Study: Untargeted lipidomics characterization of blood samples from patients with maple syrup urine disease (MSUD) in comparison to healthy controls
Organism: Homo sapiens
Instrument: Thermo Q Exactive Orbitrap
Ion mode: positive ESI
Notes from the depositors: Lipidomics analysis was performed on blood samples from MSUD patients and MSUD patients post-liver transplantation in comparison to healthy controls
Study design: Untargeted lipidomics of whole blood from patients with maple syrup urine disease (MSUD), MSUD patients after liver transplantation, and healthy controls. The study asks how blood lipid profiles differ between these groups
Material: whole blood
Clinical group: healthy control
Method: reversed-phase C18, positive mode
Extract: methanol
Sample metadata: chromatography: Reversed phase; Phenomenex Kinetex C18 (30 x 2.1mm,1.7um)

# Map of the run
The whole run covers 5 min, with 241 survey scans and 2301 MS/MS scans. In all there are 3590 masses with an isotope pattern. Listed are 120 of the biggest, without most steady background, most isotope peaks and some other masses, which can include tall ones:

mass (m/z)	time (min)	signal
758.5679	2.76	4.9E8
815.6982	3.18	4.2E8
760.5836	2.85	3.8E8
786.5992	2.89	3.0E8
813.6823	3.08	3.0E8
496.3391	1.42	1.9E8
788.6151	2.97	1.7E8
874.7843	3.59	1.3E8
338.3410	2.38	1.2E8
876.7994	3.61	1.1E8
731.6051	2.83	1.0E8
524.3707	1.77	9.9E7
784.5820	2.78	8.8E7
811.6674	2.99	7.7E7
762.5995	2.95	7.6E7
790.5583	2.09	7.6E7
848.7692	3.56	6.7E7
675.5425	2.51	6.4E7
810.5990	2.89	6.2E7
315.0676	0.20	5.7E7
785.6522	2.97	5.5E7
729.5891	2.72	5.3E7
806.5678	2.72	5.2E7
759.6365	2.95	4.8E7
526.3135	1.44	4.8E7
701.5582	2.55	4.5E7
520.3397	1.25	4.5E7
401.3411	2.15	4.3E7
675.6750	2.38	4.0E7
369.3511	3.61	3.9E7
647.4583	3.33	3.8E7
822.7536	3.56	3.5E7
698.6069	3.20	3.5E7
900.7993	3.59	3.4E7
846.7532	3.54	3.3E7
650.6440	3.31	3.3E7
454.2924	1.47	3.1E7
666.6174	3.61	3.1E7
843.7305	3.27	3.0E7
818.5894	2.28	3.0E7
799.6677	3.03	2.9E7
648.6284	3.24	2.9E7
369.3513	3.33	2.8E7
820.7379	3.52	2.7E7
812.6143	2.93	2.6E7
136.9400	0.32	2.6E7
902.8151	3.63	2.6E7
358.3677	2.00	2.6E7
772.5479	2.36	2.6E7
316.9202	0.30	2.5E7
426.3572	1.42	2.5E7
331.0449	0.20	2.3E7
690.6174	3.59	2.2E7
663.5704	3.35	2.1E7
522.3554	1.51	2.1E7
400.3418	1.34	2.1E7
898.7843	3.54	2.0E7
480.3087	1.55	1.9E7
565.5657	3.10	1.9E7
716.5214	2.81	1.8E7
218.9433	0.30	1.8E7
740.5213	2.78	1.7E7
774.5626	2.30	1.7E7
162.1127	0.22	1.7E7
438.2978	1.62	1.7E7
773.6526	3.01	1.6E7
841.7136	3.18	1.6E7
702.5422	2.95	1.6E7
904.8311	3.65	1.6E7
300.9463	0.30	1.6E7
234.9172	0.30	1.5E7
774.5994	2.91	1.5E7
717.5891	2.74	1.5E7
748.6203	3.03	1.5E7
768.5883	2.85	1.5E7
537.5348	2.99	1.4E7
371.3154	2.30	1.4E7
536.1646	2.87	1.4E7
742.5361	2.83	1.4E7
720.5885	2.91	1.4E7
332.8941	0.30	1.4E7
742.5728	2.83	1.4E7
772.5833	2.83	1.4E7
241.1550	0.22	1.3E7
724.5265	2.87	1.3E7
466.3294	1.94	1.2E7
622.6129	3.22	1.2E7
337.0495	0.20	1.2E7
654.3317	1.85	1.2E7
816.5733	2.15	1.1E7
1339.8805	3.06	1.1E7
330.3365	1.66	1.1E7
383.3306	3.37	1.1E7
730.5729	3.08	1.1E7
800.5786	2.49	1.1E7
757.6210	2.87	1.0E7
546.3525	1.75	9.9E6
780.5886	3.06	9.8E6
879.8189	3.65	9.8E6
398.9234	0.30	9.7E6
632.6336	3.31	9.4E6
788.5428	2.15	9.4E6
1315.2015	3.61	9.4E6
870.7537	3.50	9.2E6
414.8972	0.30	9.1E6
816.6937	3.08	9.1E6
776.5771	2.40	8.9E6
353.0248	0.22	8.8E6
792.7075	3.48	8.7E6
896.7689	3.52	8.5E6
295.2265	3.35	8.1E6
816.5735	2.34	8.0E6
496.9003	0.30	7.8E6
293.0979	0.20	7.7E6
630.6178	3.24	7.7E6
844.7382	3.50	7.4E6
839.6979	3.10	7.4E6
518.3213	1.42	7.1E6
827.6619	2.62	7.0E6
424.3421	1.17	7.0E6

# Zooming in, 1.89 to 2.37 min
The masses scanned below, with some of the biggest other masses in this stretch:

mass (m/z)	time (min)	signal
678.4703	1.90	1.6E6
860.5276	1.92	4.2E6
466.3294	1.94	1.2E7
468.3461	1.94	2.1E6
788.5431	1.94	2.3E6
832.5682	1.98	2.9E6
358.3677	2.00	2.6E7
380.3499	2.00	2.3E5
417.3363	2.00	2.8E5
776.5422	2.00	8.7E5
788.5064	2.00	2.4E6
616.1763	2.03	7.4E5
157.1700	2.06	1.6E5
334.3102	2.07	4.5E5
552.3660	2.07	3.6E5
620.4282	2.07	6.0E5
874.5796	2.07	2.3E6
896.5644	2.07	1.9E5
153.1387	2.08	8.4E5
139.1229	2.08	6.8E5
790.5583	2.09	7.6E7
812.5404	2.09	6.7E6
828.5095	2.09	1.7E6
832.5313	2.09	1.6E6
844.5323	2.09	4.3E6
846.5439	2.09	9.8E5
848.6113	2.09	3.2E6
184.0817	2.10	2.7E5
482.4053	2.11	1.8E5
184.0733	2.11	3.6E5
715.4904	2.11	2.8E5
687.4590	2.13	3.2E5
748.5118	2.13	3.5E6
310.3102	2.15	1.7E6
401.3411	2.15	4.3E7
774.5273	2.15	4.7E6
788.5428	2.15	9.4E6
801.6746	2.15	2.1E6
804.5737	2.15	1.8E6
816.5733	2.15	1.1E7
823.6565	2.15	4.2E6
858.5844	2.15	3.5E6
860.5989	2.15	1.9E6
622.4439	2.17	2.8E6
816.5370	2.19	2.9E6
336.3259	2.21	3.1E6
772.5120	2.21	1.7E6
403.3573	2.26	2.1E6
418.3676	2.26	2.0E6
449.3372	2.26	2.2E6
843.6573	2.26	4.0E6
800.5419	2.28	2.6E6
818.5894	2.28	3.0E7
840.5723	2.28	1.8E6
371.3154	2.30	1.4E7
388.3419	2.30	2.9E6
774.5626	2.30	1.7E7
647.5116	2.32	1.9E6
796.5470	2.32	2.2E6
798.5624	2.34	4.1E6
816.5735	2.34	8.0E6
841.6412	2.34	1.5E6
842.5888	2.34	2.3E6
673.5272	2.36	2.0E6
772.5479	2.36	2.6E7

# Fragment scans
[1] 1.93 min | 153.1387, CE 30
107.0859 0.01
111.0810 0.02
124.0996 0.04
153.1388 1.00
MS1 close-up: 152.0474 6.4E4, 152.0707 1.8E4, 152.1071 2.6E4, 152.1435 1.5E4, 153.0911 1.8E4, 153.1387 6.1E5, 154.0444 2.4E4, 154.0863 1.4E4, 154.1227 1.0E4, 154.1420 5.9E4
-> Best ion formula, uncertain: C9H17N2+.
Fragment ions: m/z 107.0859 C8H11+ (loss of CH6N2); m/z 153.1388 precursor

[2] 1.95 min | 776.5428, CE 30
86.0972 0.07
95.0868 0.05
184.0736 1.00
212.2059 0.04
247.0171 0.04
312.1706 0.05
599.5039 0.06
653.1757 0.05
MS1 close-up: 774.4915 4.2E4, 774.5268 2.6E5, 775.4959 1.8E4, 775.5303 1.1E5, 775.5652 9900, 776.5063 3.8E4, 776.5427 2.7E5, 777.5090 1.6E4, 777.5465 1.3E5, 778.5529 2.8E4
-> Tentatively the lipid PS 35:1 (C41H78NO10P, [M+H]+).
Fragment ions: m/z 86.0972 C5H12N+; m/z 95.0868 C7H11+; m/z 184.0736 C5H15NO4P+; m/z 247.0171 C12H8O4P+; m/z 599.5039 C39H67O4+

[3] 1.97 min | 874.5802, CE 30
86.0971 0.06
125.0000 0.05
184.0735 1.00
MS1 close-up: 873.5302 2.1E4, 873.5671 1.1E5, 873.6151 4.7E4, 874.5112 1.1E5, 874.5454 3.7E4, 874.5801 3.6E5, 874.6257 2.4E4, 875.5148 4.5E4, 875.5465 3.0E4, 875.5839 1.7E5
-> [M+H]+ of C46H84NO12P; a weak lead is CCCCCCCCC=CCCCCCCCC(=O)OCC(COP(=O)([O-])OCC[N+](C)(C)C)OC(=O)CCCCC(=O)CC1C(O)CC(O)C1C=CC(O)CCCCC or something close to it.
Fragment ions: m/z 86.0971 C5H12N+; m/z 125.0000 C2H6O4P+; m/z 184.0735 C5H15NO4P+

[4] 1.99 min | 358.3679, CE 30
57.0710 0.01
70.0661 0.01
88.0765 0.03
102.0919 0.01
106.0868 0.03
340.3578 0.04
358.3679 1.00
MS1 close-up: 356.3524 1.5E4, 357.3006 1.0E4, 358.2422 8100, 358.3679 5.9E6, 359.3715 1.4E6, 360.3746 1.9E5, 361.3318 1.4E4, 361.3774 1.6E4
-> Ion formula C22H48NO2+; adduct and structure open.
Fragment ions: m/z 57.0710 C4H9+; m/z 340.3578 C22H46NO+ (loss of H2O); m/z 358.3679 precursor

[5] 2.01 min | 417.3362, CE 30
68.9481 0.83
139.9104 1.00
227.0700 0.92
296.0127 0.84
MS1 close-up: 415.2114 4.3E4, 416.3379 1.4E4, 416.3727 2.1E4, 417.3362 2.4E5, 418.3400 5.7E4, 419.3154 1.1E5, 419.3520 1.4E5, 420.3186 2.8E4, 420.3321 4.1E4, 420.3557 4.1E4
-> Best ion formula, uncertain: C27H45O3+. Some main peaks are unassigned, so the spectrum may be mixed.

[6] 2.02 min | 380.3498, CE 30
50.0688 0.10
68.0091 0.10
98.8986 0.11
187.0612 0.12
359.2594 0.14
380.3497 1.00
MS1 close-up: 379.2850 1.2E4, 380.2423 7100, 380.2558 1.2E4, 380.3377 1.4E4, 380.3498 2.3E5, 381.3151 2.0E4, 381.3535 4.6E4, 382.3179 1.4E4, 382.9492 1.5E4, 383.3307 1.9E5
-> Ion formula C22H47NNaO2+; adduct and structure open. Another ion of the same compound would help confirm this.

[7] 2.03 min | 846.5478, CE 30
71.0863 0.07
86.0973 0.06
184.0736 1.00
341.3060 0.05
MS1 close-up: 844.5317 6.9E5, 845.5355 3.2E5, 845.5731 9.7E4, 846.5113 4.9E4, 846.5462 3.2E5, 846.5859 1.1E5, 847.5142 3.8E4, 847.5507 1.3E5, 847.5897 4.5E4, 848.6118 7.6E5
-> Best ion formula, uncertain: C44H81NO12P+.
Fragment ions: m/z 71.0863 C5H11+; m/z 86.0973 C5H12N+; m/z 184.0736 C5H15NO4P+; m/z 341.3060 C21H41O3+

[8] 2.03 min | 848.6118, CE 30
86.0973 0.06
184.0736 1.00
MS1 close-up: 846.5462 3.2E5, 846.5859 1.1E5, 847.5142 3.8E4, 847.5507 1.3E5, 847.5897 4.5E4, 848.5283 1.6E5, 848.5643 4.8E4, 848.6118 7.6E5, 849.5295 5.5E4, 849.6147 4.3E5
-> Ion formula C49H87NO8P+; adduct and structure open. Class: Glycerophospholipids.
Fragment ions: m/z 86.0973 C5H12N+; m/z 184.0736 C5H15NO4P+

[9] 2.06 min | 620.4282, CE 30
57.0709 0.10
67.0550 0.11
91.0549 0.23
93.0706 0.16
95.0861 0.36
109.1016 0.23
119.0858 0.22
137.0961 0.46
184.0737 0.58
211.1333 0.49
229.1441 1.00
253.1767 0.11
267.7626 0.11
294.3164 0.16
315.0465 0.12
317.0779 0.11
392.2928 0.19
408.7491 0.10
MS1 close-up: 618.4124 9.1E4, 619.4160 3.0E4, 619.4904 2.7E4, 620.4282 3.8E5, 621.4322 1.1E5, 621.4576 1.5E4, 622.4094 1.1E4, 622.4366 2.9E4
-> Lipid: PC 24:1 (C32H62NO8P, [M+H]+).
Fragment ions: m/z 57.0709 C4H9+; m/z 67.0550 C5H7+; m/z 91.0549 C7H7+; m/z 93.0706 C7H9+; m/z 95.0861 C7H11+; m/z 109.1016 C8H13+; m/z 119.0858 C9H11+; m/z 137.0961 C9H13O+; m/z 184.0737 C5H15NO4P+; m/z 211.1333 C12H19O3+; m/z 229.1441 C12H21O4+; m/z 294.3164 C20H40N+; m/z 392.2928 C20H43NO4P+

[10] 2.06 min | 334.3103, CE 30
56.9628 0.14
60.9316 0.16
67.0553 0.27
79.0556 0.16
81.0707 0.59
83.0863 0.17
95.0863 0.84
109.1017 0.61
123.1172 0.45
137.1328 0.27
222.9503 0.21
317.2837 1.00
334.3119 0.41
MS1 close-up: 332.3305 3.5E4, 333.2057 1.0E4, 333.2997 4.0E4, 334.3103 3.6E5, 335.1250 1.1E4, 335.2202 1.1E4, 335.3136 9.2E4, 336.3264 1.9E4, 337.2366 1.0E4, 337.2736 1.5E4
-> Ion formula C22H40NO+; adduct and structure open.
Fragment ions: m/z 67.0553 C5H7+; m/z 79.0556 C6H7+; m/z 81.0707 C6H9+; m/z 83.0863 C6H11+; m/z 95.0863 C7H11+; m/z 109.1017 C8H13+; m/z 123.1172 C9H15+; m/z 137.1328 C10H17+ (loss of C12H23NO); m/z 334.3119 precursor

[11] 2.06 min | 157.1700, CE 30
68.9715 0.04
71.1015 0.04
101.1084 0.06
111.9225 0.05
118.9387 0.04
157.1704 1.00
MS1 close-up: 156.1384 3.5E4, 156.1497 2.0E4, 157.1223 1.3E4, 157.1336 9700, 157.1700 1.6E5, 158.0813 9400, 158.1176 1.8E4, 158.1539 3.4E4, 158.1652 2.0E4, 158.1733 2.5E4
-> Best ion formula, uncertain: C9H21N2+.

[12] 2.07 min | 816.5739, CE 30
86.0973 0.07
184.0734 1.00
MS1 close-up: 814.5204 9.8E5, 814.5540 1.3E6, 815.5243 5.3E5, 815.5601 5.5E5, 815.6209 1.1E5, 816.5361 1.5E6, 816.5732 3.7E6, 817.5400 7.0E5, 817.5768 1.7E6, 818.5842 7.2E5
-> Best ion formula, uncertain: C44H83NO10P+.
Fragment ions: m/z 86.0973 C5H12N+; m/z 184.0734 C5H15NO4P+

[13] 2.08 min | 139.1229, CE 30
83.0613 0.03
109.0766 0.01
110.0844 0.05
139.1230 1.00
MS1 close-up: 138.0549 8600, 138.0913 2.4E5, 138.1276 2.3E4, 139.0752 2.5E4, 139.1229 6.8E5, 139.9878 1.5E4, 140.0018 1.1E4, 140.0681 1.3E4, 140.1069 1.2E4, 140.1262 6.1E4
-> Ion C8H15N2+, likely [M+H]+ of C8H14N2; structure open.
Fragment ions: m/z 83.0613 C4H7N2+ (loss of C4H8); m/z 109.0766 C6H9N2+ (loss of C2H6); m/z 139.1230 precursor

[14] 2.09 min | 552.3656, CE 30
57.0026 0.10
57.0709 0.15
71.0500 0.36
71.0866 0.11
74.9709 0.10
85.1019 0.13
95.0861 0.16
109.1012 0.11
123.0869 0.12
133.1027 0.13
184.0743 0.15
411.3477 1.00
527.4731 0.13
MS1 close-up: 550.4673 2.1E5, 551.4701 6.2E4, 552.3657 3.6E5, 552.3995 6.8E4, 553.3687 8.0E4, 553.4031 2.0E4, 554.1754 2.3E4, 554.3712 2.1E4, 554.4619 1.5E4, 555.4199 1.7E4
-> Ion formula C27H55NO8P+; adduct and structure open.
Fragment ions: m/z 57.0709 C4H9+; m/z 71.0500 C4H7O+; m/z 71.0866 C5H11+; m/z 85.1019 C6H13+; m/z 95.0861 C7H11+; m/z 109.1012 C8H13+; m/z 133.1027 C10H13+; m/z 184.0743 C5H15NO4P+; m/z 411.3477 C25H47O4+ (loss of C2H8NO4P)

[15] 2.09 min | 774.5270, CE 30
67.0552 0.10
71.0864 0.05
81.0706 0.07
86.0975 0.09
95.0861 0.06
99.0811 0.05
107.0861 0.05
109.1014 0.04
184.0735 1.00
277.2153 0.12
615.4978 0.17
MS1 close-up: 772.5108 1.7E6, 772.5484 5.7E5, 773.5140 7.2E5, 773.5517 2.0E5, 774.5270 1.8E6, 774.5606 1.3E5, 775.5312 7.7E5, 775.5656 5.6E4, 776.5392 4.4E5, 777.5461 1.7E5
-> Ion C41H77NO10P+, likely [M+H]+ of C41H76NO10P; structure open.
Fragment ions: m/z 67.0552 C5H7+; m/z 71.0864 C5H11+; m/z 81.0706 C6H9+; m/z 86.0975 C5H12N+; m/z 95.0861 C7H11+; m/z 99.0811 C6H11O+; m/z 107.0861 C8H11+; m/z 109.1014 C8H13+; m/z 184.0735 C5H15NO4P+

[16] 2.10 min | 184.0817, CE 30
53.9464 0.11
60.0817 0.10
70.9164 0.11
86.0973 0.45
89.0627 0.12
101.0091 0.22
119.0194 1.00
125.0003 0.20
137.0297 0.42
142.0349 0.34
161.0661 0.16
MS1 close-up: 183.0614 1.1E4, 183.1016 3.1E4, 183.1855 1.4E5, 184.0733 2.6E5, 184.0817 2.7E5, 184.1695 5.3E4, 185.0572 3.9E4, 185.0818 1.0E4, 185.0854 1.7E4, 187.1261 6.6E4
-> Neutral losses: C3H6 to 142.0349. Low-mass fragments fit 86.0973 C5H12N+, 60.0817 C3H10N+. The spectrum may be mixed.

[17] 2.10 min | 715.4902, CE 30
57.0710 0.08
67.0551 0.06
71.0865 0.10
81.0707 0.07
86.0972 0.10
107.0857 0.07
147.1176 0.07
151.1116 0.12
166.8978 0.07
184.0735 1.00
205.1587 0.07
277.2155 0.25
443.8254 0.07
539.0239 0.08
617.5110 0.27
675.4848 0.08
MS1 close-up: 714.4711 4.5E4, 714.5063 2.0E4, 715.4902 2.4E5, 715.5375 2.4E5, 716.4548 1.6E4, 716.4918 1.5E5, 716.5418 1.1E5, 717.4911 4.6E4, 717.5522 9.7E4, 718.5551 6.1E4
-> Low-mass fragments fit 147.1176 C11H15+, 107.0857 C8H11+, 86.0972 C5H12N+, 81.0707 C6H9+, 71.0865 C5H11+, 67.0551 C5H7+, 57.0710 C4H9+.

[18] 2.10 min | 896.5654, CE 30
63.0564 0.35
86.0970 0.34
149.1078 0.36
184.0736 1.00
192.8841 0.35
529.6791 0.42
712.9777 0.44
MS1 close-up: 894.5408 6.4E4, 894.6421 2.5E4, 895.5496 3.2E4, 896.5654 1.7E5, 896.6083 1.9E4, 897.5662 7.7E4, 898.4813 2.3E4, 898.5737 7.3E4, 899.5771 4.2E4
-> Elutes with scan 3, and the two masses fit one molecule, C46H84NO12P, as [M+H]+ there and [M+Na]+ here. From this scan alone: Best ion formula, uncertain: C48H83NO12P+.

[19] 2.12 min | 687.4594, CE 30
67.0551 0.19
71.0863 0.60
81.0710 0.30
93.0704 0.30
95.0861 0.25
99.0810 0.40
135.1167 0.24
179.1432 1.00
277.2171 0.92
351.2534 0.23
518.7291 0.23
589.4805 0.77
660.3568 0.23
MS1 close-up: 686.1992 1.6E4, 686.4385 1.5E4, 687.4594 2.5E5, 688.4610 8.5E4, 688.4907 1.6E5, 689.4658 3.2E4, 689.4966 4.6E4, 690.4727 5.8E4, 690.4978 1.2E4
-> Low-mass fragments fit 99.0810 C6H11O+, 95.0861 C7H11+, 93.0704 C7H9+, 81.0710 C6H9+, 71.0863 C5H11+, 67.0551 C5H7+.

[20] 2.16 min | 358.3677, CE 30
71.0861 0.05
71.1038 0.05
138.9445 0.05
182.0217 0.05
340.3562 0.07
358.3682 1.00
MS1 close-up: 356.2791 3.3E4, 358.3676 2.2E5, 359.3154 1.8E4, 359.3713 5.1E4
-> Best ion formula, uncertain: C22H48NO2+.

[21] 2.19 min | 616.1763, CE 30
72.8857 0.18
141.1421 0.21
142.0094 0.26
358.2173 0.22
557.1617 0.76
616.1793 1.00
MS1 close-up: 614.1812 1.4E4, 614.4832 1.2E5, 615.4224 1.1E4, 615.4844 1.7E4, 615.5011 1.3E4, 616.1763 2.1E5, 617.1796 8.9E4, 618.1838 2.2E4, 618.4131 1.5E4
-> Candidate ion formulas, none certain: C35H29F3NO4S+, score 0.21.

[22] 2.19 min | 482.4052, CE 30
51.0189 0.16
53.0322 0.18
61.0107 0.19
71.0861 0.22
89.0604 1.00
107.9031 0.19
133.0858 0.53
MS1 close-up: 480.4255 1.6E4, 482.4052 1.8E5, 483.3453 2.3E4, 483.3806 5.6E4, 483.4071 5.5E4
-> Ion C25H56NO7+, likely [M+NH4]+ of C25H52O7; structure open. This scan alone may not settle the call.
Candidates for C25H52O7 [M+NH4]+, with the chance of each: 43% CCCCCCCCCCCCCOCCOCCOCCOCCOCCOCCO; 57% something else
Fragment ions: m/z 71.0861 C5H11+

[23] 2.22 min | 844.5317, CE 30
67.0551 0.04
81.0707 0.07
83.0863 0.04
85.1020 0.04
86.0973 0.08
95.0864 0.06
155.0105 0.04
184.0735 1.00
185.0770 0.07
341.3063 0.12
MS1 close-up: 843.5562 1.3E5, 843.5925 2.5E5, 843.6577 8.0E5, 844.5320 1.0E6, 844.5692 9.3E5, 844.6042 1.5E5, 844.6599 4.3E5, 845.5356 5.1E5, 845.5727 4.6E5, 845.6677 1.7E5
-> Probably PS 38:4;O2, C44H78NO12P, as [M+H]+. This scan alone may not settle the call. The spectrum may be mixed.
Fragment ions: m/z 67.0551 C5H7+; m/z 81.0707 C6H9+; m/z 83.0863 C6H11+; m/z 85.1020 C6H13+; m/z 86.0973 C5H12N+; m/z 95.0864 C7H11+; m/z 155.0105 C3H8O5P+; m/z 184.0735 C5H15NO4P+; m/z 341.3063 C21H41O3+

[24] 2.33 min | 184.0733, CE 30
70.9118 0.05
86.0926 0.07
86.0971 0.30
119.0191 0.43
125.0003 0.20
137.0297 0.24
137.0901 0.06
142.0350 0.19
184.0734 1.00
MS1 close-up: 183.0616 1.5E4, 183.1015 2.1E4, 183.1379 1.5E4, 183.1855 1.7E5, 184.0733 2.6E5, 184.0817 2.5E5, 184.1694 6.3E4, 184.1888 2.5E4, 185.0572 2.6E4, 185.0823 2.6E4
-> Ion formula C5H15NO4P+; adduct and structure open. This scan alone may not settle the call. The spectrum may be mixed.

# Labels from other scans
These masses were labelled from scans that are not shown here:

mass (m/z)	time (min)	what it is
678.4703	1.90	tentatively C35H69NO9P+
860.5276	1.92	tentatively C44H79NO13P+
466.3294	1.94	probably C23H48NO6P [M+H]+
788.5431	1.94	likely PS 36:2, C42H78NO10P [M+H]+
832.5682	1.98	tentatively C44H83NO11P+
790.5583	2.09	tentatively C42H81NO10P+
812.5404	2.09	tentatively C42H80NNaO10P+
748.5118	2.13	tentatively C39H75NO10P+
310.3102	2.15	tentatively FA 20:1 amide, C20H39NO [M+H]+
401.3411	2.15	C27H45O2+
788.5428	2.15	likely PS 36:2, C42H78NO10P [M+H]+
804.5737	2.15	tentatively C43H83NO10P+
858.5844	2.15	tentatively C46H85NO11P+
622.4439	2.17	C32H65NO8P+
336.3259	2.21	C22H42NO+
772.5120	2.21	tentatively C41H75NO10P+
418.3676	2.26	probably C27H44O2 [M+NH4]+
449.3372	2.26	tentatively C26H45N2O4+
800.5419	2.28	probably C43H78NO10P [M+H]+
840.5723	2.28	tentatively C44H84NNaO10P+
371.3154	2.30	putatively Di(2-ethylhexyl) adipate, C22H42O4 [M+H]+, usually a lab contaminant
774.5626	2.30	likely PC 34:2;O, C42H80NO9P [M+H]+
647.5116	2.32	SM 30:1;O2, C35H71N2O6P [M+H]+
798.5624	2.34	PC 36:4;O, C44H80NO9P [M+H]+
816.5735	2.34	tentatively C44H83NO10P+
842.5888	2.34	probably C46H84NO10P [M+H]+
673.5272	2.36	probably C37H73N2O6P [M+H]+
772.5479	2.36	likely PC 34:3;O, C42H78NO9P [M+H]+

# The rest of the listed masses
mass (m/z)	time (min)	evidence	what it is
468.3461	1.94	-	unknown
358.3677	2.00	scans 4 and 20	C22H48NO2+
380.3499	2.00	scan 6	probably C22H47NNaO2+
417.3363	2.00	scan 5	tentatively C27H45O3+ (the spectrum may be mixed)
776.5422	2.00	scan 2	tentatively PS 35:1, C41H78NO10P [M+H]+
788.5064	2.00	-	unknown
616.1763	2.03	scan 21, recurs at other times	unknown (perhaps background, or a peak's tail)
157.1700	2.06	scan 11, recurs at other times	tentatively C9H21N2+ (perhaps background, or a peak's tail)
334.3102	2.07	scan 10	C22H40NO+
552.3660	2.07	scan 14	C27H55NO8P+
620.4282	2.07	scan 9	PC 24:1, C32H62NO8P [M+H]+
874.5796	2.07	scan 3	tentatively CCCCCCCCC=CCCCCCCCC(=O)OCC(COP(=O)([O-])OCC[N+](C)(C)C)OC(=O)CCCCC(=O)CC1C(O)CC(O)C1C=CC(O)CCCCC or an isomer, C46H84NO12P [M+H]+
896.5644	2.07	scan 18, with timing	tentatively C48H83NO12P+, though it may just be [M+Na]+ of the molecule that gives 874.5796 (C46H84NO12P)
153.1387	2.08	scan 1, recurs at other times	tentatively C9H17N2+ (perhaps background, or a peak's tail)
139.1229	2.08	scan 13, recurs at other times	probably C8H14N2 [M+H]+ (perhaps background, or a peak's tail)
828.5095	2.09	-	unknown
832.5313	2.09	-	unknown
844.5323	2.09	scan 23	likely PS 38:4;O2, C44H78NO12P [M+H]+ (the spectrum may be mixed)
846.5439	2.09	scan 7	tentatively C44H81NO12P+
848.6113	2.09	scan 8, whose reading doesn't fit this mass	unknown
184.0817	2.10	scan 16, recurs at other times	unknown (perhaps background, or a peak's tail)
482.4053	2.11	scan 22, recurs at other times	probably C25H52O7 [M+NH4]+ (perhaps background, or a peak's tail)
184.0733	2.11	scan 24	probably C5H15NO4P+ (the spectrum may be mixed)
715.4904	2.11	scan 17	unknown
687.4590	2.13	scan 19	unknown
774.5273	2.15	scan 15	probably C41H76NO10P [M+H]+
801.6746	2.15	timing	probably [2M+H]+ of the molecule that gives 401.3411 (C27H44O2)
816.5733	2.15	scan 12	tentatively C44H83NO10P+
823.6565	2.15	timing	probably [2M+Na]+ of the molecule that gives 401.3411 (C27H44O2)
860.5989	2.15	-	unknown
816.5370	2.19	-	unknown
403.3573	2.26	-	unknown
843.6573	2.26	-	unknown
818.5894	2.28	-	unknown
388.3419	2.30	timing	probably [M+NH4]+ of the molecule that gives 371.3154 (putatively Di(2-ethylhexyl) adipate), usually a lab contaminant
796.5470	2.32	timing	probably [M+Na]+ of the molecule that gives 774.5626 (likely PC 34:2;O)
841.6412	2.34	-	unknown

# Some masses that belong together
- At 2.15 min, 3 masses probably come from one molecule, C27H44O2: 401.3411 [M+H]+, 801.6746 [2M+H]+ and 823.6565 [2M+Na]+.
- At 2.30 min, 2 masses probably come from one molecule, likely PC 34:2;O (C42H80NO9P): 774.5626 [M+H]+ and 796.5470 [M+Na]+.
- At 2.30 min, 2 masses probably come from one molecule, putatively Di(2-ethylhexyl) adipate (C22H42O4), usually a lab contaminant: 371.3154 [M+H]+ and 388.3419 [M+NH4]+.